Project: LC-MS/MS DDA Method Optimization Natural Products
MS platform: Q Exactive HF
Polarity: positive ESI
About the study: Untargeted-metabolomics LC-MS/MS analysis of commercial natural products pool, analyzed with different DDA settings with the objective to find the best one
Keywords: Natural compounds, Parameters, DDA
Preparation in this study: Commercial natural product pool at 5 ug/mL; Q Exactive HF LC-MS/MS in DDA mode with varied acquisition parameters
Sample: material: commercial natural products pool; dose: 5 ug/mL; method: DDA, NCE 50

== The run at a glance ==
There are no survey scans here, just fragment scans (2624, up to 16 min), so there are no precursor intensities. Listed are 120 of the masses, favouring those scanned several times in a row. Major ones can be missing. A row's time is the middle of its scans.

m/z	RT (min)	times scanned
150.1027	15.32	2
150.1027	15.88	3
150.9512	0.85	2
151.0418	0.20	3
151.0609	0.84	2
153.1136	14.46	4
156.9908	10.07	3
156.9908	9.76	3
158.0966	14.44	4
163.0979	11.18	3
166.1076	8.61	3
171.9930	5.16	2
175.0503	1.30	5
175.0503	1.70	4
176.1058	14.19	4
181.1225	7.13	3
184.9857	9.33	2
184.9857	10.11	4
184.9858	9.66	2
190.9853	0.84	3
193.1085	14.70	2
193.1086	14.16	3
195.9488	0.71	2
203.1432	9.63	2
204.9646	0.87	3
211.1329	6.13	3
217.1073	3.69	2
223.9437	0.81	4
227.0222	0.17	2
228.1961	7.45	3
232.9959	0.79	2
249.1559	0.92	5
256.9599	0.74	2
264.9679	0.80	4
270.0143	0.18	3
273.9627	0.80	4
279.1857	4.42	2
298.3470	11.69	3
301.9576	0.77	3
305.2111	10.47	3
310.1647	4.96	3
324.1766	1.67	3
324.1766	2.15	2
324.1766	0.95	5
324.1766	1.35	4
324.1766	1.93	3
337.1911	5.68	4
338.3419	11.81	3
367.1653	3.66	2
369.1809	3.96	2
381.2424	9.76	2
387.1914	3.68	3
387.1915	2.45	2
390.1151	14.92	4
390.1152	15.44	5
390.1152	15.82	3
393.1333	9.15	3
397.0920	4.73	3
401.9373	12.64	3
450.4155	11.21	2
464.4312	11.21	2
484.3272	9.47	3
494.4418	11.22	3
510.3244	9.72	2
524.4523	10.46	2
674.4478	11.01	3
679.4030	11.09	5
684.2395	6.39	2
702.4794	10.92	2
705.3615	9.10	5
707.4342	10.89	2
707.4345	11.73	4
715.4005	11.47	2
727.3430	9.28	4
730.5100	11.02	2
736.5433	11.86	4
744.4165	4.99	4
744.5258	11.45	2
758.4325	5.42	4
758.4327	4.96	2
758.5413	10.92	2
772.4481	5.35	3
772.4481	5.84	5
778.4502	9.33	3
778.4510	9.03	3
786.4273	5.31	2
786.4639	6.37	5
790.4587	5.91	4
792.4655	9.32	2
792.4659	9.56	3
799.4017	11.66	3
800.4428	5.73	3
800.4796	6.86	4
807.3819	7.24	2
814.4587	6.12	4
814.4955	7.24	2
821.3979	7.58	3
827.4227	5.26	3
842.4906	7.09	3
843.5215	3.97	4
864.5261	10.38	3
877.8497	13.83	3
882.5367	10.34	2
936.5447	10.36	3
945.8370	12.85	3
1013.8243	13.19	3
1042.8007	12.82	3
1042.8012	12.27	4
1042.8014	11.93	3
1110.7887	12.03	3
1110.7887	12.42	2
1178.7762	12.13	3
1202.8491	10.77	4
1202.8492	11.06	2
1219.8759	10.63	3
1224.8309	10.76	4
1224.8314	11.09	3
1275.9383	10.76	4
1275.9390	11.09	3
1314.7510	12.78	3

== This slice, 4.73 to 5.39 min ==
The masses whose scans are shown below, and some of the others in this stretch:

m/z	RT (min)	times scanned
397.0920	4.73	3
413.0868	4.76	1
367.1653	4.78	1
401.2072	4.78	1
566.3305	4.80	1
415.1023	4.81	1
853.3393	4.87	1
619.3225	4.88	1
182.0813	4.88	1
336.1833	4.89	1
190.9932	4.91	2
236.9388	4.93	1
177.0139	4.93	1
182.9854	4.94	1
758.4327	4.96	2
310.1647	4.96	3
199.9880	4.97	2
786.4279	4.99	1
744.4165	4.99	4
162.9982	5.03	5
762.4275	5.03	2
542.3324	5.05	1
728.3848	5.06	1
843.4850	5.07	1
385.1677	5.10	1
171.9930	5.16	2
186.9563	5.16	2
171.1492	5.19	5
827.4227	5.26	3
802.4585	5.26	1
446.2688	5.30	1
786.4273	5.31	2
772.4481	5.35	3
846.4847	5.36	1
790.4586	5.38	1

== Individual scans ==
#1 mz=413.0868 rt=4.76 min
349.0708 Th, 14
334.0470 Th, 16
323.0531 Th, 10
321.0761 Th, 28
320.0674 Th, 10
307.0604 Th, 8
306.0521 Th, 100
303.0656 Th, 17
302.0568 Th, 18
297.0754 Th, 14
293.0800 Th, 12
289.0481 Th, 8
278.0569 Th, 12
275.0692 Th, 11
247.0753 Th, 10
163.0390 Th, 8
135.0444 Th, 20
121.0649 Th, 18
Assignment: Likely formula C21H16O9 ([M+H]+, ion C21H17O9+). This scan alone may not settle the call. Estimated probability 0.77.
Annotated peaks: 121.0649 C8H9O+ | 135.0444 C8H7O2+ | 163.0390 C9H7O3+ | 247.0753 C17H11O2+ (loss of C4H6O7) | 297.0754 C17H13O5+ (loss of C4H4O4) | 303.0656 C19H11O4+ (loss of C2H6O5) | 306.0521 C18H10O5+• | 307.0604 C18H11O5+ (loss of C3H6O4) | 321.0761 C19H13O5+ (loss of C2H4O4) | 334.0470 C19H10O6+• | 349.0708 C20H13O6+ (loss of CH2O2 + H2O)

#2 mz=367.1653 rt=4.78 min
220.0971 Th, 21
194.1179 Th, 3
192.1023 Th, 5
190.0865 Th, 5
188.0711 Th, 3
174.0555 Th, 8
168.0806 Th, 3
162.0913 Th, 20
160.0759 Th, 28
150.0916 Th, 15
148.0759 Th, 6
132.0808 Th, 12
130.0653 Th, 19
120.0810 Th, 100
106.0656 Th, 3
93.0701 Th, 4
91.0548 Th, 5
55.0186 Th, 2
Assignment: The ion is C21H23N2O4+. Estimated probability 0.99.
Annotated peaks: 91.0548 C7H7+ | 93.0701 C7H9+ | 120.0810 C8H10N+ | 130.0653 C9H8N+ | 132.0808 C9H10N+ | 148.0759 C9H10NO+ | 150.0916 C9H12NO+ | 160.0759 C10H10NO+ | 162.0913 C10H12NO+ | 174.0555 C10H8NO2+ (loss of C11H15NO2) | 190.0865 C11H12NO2+ (loss of C10H11NO2) | 192.1023 C11H14NO2+ (loss of C10H9NO2) | 220.0971 C12H14NO3+ (loss of C9H9NO)

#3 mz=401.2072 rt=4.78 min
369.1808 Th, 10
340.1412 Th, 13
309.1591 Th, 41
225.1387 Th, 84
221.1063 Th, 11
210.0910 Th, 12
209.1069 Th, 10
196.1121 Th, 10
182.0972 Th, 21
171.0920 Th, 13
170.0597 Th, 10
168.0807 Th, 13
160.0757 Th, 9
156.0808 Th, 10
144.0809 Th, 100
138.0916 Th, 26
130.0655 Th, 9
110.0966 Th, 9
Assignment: Likely formula C22H28N2O5 ([M+H]+, ion C22H29N2O5+). Estimated probability 0.99.
Annotated peaks: 110.0966 C7H12N+ | 130.0655 C9H8N+ | 138.0916 C8H12NO+ | 144.0809 C10H10N+ | 156.0808 C11H10N+ | 160.0757 C10H10NO+ | 168.0807 C12H10N+ | 170.0597 C11H8NO+ | 171.0920 C11H11N2+ | 182.0972 C13H12N+ | 196.1121 C14H14N+ | 209.1069 C14H13N2+ (loss of C8H16O5) | 210.0910 C14H12NO+ (loss of C8H17NO4) | 225.1387 C15H17N2+ (loss of C7H12O5) | 369.1808 C21H25N2O4+ (loss of CH4O)

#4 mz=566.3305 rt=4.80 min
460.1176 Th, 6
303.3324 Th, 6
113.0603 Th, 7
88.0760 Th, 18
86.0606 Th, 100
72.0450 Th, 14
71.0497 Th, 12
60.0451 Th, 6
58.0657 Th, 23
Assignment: Likely formula C28H49NO9 ([M+Na]+, ion C28H49NNaO9+). This scan alone may not settle the call. Estimated probability 0.80.
Annotated peaks: 58.0657 C3H8N+ | 60.0451 C2H6NO+ | 71.0497 C4H7O+ | 72.0450 C3H6NO+ | 86.0606 C4H8NO+ | 88.0760 C4H10NO+ | 113.0603 C6H9O2+

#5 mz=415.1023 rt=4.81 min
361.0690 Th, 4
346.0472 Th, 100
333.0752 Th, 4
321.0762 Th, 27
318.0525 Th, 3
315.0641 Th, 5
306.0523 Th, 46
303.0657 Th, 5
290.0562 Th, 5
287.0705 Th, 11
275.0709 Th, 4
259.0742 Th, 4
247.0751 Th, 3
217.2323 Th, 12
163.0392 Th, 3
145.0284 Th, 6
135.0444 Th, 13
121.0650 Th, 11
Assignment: [M+H]+ of C21H18O9; best candidate, uncertain: Adriamycinone, COc1cccc2c1C(=O)c1c(O)c3c(c(O)c1C2=O)CC(O)(C(=O)CO)CC3O. Estimated probability 0.55.
Annotated peaks: 121.0650 C8H9O+ | 135.0444 C8H7O2+ | 145.0284 C9H5O2+ | 275.0709 C18H11O3+ (loss of C3H8O6) | 287.0705 C19H11O3+ | 303.0657 C19H11O4+ | 306.0523 C18H10O5+• | 321.0762 C19H13O5+ (loss of C2H6O4)
Candidates for C21H18O9 [M+H]+, with the chance of each: 0.55 Adriamycinone, COc1cccc2c1C(=O)c1c(O)c3c(c(O)c1C2=O)CC(O)(C(=O)CO)CC3O | 0.45 not listed

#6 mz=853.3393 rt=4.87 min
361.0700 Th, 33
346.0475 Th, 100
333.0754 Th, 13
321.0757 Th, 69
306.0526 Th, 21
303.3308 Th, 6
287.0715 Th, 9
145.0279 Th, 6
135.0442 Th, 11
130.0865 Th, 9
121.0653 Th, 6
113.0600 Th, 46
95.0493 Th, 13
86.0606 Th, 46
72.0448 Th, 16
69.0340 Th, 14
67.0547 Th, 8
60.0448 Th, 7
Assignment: Small ions: 130.0865 C6H12NO2+, 121.0653 C8H9O+, 113.0600 C6H9O2+, 95.0493 C6H7O+, 86.0606 C4H8NO+, 72.0448 C3H6NO+, 69.0340 C4H5O+, 67.0547 C5H7+, 60.0448 C2H6NO+. No formula scored well. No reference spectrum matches.

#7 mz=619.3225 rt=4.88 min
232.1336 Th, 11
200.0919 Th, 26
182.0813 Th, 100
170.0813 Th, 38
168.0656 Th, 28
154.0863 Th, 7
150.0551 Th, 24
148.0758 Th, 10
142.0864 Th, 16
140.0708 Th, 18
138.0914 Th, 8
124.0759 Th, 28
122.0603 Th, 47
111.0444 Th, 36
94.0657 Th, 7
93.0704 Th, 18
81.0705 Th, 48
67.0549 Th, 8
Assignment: The ion is C32H47N2O10+. Estimated probability 0.97. Class: Carboxylic acids and derivatives.
Annotated peaks: 67.0549 C5H7+ | 81.0705 C6H9+ | 93.0704 C7H9+ | 94.0657 C6H8N+ | 111.0444 C6H7O2+ | 122.0603 C7H8NO+ | 124.0759 C7H10NO+ | 138.0914 C8H12NO+ | 140.0708 C7H10NO2+ | 142.0864 C7H12NO2+ | 148.0758 C9H10NO+ | 150.0551 C8H8NO2+ | 154.0863 C8H12NO2+ | 168.0656 C8H10NO3+ | 170.0813 C8H12NO3+ | 182.0813 C9H12NO3+ | 200.0919 C9H14NO4+ | 232.1336 C14H18NO2+

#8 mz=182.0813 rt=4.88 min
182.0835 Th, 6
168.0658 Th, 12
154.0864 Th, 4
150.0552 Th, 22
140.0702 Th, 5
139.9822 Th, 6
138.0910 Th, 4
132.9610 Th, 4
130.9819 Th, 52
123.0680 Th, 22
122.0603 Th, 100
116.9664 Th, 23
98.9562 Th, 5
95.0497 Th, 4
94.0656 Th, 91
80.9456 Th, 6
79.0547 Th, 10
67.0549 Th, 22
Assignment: The ion is C9H12NO3+. Estimated probability 0.99.
Annotated peaks: 67.0549 C5H7+ (loss of C4H5NO3) | 79.0547 C6H7+ (loss of C3H5NO3) | 94.0656 C6H8N+ (loss of C3H4O3) | 95.0497 C6H7O+ (loss of C3H5NO2) | 122.0603 C7H8NO+ (loss of C2H4O2) | 123.0680 C7H9NO+• | 140.0702 C7H10NO2+ (loss of C2H2O) | 150.0552 C8H8NO2+ (loss of CH4O) | 154.0864 C8H12NO2+ (loss of CO) | 168.0658 C8H10NO3+ (loss of CH2) | 182.0835 C9H12NO3+ precursor

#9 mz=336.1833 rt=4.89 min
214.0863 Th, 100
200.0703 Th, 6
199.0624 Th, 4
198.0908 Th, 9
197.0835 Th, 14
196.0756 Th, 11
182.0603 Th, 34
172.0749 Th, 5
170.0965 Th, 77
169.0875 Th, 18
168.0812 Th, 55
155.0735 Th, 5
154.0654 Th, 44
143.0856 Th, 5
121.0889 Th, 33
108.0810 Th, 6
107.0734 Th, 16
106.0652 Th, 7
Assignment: Small ions: 170.0965 C12H12N+, 108.0810 C7H10N+, 106.0652 C7H8N+. No formula scored well. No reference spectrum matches.

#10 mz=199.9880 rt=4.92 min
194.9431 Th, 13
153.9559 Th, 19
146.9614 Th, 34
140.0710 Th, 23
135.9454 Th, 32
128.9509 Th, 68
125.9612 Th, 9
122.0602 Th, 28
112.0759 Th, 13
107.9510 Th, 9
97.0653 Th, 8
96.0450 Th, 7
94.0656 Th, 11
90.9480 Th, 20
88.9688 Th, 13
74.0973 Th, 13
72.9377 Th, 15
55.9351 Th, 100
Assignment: Likely inorganic or metal-containing ion. Estimated probability 0.80.

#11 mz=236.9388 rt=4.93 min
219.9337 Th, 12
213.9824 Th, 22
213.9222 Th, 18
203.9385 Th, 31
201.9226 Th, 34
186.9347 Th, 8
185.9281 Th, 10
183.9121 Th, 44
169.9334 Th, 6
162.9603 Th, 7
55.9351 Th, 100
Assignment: Likely inorganic or metal-containing ion. Estimated probability 0.80.

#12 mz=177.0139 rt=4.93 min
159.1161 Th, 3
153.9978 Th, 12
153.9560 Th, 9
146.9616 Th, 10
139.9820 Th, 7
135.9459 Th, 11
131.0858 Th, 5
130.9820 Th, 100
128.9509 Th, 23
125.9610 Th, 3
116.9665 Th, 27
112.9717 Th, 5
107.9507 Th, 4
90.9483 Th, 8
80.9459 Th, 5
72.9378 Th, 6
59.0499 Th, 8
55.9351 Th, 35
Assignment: Likely inorganic or metal-containing ion. Estimated probability 0.80.

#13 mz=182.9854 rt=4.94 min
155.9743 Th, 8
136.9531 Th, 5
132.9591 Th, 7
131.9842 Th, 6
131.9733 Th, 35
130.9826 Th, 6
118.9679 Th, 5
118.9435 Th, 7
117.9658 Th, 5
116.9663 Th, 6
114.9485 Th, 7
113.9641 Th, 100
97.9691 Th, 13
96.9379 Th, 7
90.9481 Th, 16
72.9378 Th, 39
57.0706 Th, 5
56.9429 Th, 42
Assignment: Likely inorganic or metal-containing ion. Estimated probability 0.80.

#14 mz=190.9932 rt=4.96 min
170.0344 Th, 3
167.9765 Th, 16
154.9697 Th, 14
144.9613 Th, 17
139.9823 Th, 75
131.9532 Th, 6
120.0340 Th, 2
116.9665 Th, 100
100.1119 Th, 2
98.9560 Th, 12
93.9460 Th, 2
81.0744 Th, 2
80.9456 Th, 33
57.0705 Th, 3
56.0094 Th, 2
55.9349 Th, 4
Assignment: Likely inorganic or metal-containing ion. Estimated probability 0.80.

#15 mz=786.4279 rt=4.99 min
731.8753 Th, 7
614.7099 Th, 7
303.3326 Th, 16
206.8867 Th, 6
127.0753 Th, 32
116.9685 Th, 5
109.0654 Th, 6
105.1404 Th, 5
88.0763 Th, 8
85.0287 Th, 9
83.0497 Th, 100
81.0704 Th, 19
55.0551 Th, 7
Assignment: The ion is C39H64NO15+. Estimated probability 0.99.
Annotated peaks: 55.0551 C4H7+ | 81.0704 C6H9+ | 83.0497 C5H7O+ | 85.0287 C4H5O2+ | 88.0763 C4H10NO+ | 109.0654 C7H9O+ | 127.0753 C7H11O2+

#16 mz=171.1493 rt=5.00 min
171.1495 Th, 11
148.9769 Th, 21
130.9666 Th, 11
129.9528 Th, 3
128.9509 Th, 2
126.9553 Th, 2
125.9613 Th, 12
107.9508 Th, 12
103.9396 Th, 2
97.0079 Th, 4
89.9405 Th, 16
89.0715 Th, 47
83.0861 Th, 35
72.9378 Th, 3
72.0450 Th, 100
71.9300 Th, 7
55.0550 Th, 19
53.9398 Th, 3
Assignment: Likely formula C9H18N2O ([M+H]+, ion C9H19N2O+). Estimated probability 0.86.
Annotated peaks: 55.0550 C4H7+ (loss of C5H12N2O) | 72.0450 C3H6NO+ (loss of C6H13N) | 83.0861 C6H11+ (loss of C3H8N2O) | 89.0715 C3H9N2O+ (loss of C6H10) | 171.1495 C9H19N2O+ precursor
Candidates for C9H18N2O [M+H]+, with the chance of each: 0.48 3-Cyclohexyl-1,1-dimethylurea, CN(C)C(=O)NC1CCCCC1 | 0.52 not listed

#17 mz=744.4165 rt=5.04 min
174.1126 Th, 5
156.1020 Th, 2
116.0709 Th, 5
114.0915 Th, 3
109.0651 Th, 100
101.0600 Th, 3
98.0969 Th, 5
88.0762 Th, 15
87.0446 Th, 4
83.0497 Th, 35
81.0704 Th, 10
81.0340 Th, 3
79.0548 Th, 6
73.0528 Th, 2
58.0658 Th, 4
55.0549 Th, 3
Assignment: [M+H]+ of C37H61NO14; best candidate, uncertain: Leucomycin A9, COC1C(O)CC(=O)OC(C)CC=CC=CC(O)C(C)CC(CC=O)C1OC1OC(C)C(OC2CC(C)(O)C(OC(C)=O)C(C)O2)C(N(C)C)C1O. Estimated probability 0.67.
Annotated peaks: 79.0548 C6H7+ | 81.0704 C6H9+ | 83.0497 C5H7O+ | 87.0446 C4H7O2+ | 88.0762 C4H10NO+ | 98.0969 C6H12N+ | 109.0651 C7H9O+ | 116.0709 C5H10NO2+ | 174.1126 C8H16NO3+
Candidates for C37H61NO14 [M+H]+, with the chance of each: 0.67 Leucomycin A9, COC1C(O)CC(=O)OC(C)CC=CC=CC(O)C(C)CC(CC=O)C1OC1OC(C)C(OC2CC(C)(O)C(OC(C)=O)C(C)O2)C(N(C)C)C1O | 0.04 COC1C(OC(C)=O)CC(=O)OC(C)CC=CC=CC(O)C(C)CC(CC=O)C1OC1OC(C)C(OC2CC(C)(O)C(O)C(C)O2)C(N(C)C)C1O | 0.29 not listed

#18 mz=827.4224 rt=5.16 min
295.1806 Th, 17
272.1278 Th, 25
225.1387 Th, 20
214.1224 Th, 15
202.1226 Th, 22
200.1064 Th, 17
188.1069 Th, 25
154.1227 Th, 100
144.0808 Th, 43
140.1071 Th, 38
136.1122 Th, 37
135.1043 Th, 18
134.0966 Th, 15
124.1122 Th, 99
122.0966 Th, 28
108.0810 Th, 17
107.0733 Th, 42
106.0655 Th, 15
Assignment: [M+H]+ of C46H58N4O10; a weak lead is CCC12C=CCN3CCC4(c5cc(C6(C(=O)OC)CC7CN(CCc8c6[nH]c6ccccc86)CC(O)(CCO)C7)c(OC)cc5N(C)C4C(O)(C(=O)OC)C1OC(C)=O)C32 or something close to it. Estimated probability 0.52.
Annotated peaks: 106.0655 C7H8N+ | 107.0733 C7H9N+• | 108.0810 C7H10N+ | 122.0966 C8H12N+ | 124.1122 C8H14N+ | 134.0966 C9H12N+ | 135.1043 C9H13N+• | 136.1122 C9H14N+ | 140.1071 C8H14NO+ | 144.0808 C10H10N+ | 154.1227 C9H16NO+ | 188.1069 C12H14NO+ | 202.1226 C13H16NO+ | 214.1224 C14H16NO+ | 225.1387 C15H17N2+ | 272.1278 C16H18NO3+ | 295.1806 C19H23N2O+

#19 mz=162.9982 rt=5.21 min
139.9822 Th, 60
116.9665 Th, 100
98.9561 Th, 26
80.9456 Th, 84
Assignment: Likely inorganic or metal-containing ion. Estimated probability 0.80.

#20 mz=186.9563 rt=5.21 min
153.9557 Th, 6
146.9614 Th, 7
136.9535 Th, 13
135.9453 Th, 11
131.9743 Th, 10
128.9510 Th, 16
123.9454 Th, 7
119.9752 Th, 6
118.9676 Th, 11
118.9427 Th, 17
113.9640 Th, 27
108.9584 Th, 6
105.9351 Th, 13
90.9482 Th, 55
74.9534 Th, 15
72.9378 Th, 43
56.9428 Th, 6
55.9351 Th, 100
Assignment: Likely inorganic or metal-containing ion. Estimated probability 0.80.

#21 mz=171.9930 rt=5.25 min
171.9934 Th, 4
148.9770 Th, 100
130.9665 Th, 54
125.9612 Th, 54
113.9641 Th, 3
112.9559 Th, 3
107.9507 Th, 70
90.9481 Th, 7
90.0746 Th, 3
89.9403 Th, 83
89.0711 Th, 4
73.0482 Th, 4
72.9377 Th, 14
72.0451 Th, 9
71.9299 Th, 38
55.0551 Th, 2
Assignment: Likely inorganic or metal-containing ion. Estimated probability 0.80.

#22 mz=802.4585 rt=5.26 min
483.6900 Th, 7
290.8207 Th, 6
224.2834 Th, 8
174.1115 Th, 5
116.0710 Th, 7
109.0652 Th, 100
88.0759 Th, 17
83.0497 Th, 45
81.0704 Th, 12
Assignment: [M+H]+ of C40H67NO15; a weak lead is COC1C(OC(C)=O)CC(=O)OC(C)CC=CC(O)C(C)CC(CC=O)C1OC1OC(C)C(OC2CC(C)(O)C(OC(=O)CC(C)C)C(C)O2)C(N(C)C)C1O or something close to it. Estimated probability 0.52. Class: Carboxylic acids and derivatives.
Annotated peaks: 81.0704 C6H9+ | 83.0497 C5H7O+ | 88.0759 C4H10NO+ | 109.0652 C7H9O+ | 116.0710 C5H10NO2+
Candidates for C40H67NO15 [M+H]+, with the chance of each: 0.14 COC1C(OC(C)=O)CC(=O)OC(C)CC=CC(O)C(C)CC(CC=O)C1OC1OC(C)C(OC2CC(C)(O)C(OC(=O)CC(C)C)C(C)O2)C(N(C)C)C1O | 0.11 CCC(=O)OC1CC(=O)OC(C)CC=CC=CC(O)C(C)CC(CCO)C(OC2OC(C)C(OC3CC(C)(O)C(OC(C)=O)C(C)O3)C(N(C)C)C2O)C1OC (in silico) | 0.75 not listed

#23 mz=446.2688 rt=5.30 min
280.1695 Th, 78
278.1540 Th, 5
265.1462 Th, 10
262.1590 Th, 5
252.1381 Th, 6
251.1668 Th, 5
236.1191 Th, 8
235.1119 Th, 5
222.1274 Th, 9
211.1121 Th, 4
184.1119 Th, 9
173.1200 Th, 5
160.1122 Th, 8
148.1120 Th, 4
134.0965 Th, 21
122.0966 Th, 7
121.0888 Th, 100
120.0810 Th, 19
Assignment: Likely formula C29H35NO3 ([M+H]+, ion C29H36NO3+). Estimated probability 0.77.
Annotated peaks: 120.0810 C8H10N+ | 121.0888 C8H11N+• | 122.0966 C8H12N+ | 134.0965 C9H12N+ | 148.1120 C10H14N+ | 160.1122 C11H14N+ | 184.1119 C13H14N+ | 222.1274 C16H16N+ | 235.1119 C17H15O+ | 252.1381 C17H18NO+ (loss of C12H18O2) | 262.1590 C19H20N+ (loss of C10H16O3) | 278.1540 C19H20NO+ (loss of C10H16O2) | 280.1695 C19H22NO+ (loss of C10H14O2)
Candidates for C29H35NO3 [M+H]+, with the chance of each: 0.15 CN(C)c1ccc(C2CC3(C)C(CCC3(O)C#CCO)C3CCC4=CC(=O)CCC4=C23)cc1 | 0.11 CC#CC1(O)CCC2C3CCC4=CC(=O)CCC4=C3C(c3ccc(N(C)C)cc3)OCC21C | 0.05 CC#CC1(O)OCCC2C3CCC4=CC(=O)CCC4=C3C(c3ccc(N(C)C)cc3)CC21C | 0.69 not listed

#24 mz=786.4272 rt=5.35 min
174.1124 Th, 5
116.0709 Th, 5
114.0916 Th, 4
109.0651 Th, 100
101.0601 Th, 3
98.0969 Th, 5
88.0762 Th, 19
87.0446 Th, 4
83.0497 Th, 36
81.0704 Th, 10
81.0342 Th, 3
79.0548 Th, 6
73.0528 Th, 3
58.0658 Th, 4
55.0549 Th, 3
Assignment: Likely formula C39H63NO15 ([M+H]+, ion C39H64NO15+). Estimated probability 0.98. Class: Carboxylic acids and derivatives.
Annotated peaks: 58.0658 C3H8N+ | 79.0548 C6H7+ | 81.0704 C6H9+ | 83.0497 C5H7O+ | 87.0446 C4H7O2+ | 88.0762 C4H10NO+ | 98.0969 C6H12N+ | 109.0651 C7H9O+ | 116.0709 C5H10NO2+ | 174.1124 C8H16NO3+

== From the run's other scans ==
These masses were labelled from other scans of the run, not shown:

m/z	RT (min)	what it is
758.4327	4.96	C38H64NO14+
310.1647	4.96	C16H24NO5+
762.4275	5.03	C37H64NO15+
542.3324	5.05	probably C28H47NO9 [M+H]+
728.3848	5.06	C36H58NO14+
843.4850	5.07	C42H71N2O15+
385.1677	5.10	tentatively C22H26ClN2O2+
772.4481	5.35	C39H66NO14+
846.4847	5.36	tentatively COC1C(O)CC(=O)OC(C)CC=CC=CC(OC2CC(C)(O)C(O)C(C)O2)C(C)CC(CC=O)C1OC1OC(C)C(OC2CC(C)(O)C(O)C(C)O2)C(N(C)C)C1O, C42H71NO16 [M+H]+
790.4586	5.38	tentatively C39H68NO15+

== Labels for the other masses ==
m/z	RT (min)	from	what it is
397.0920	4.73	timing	probably [M+H-H2O]+ of the molecule that gives 415.1023 (tentatively Adriamycinone)
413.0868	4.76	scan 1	probably C21H16O9 [M+H]+
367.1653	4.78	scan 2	C21H23N2O4+
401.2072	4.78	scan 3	probably C22H28N2O5 [M+H]+
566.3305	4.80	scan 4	probably C28H49NO9 [M+Na]+
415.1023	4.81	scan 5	tentatively Adriamycinone, C21H18O9 [M+H]+
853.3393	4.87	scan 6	no label
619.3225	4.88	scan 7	C32H47N2O10+
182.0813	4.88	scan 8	C9H12NO3+
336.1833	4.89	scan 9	no label
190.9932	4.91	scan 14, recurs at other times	probably an inorganic or metal-containing ion (perhaps background, or a peak's tail)
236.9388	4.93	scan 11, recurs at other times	probably an inorganic or metal-containing ion (perhaps background, or a peak's tail)
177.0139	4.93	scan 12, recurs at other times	probably an inorganic or metal-containing ion (perhaps background, or a peak's tail)
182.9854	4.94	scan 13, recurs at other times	probably an inorganic or metal-containing ion (perhaps background, or a peak's tail)
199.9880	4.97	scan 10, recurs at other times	probably an inorganic or metal-containing ion (perhaps background, or a peak's tail)
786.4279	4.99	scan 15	C39H64NO15+
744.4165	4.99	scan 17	tentatively Leucomycin A9, C37H61NO14 [M+H]+
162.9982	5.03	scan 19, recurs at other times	probably an inorganic or metal-containing ion (perhaps background, or a peak's tail)
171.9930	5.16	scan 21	probably an inorganic or metal-containing ion
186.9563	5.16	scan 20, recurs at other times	probably an inorganic or metal-containing ion (perhaps background, or a peak's tail)
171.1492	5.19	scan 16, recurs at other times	probably C9H18N2O [M+H]+ (perhaps background, or a peak's tail)
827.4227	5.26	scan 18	tentatively CCC12C=CCN3CCC4(c5cc(C6(C(=O)OC)CC7CN(CCc8c6[nH]c6ccccc86)CC(O)(CCO)C7)c(OC)cc5N(C)C4C(O)(C(=O)OC)C1OC(C)=O)C32 or an isomer, C46H58N4O10 [M+H]+
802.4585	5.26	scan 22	tentatively COC1C(OC(C)=O)CC(=O)OC(C)CC=CC(O)C(C)CC(CC=O)C1OC1OC(C)C(OC2CC(C)(O)C(OC(=O)CC(C)C)C(C)O2)C(N(C)C)C1O or an isomer, C40H67NO15 [M+H]+
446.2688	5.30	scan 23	probably C29H35NO3 [M+H]+
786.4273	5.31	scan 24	probably C39H63NO15 [M+H]+

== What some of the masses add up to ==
- At 4.81 min, 2 masses probably come from one molecule, tentatively Adriamycinone (C21H18O9): 415.1023 [M+H]+ and 397.0920 [M+H-H2O]+.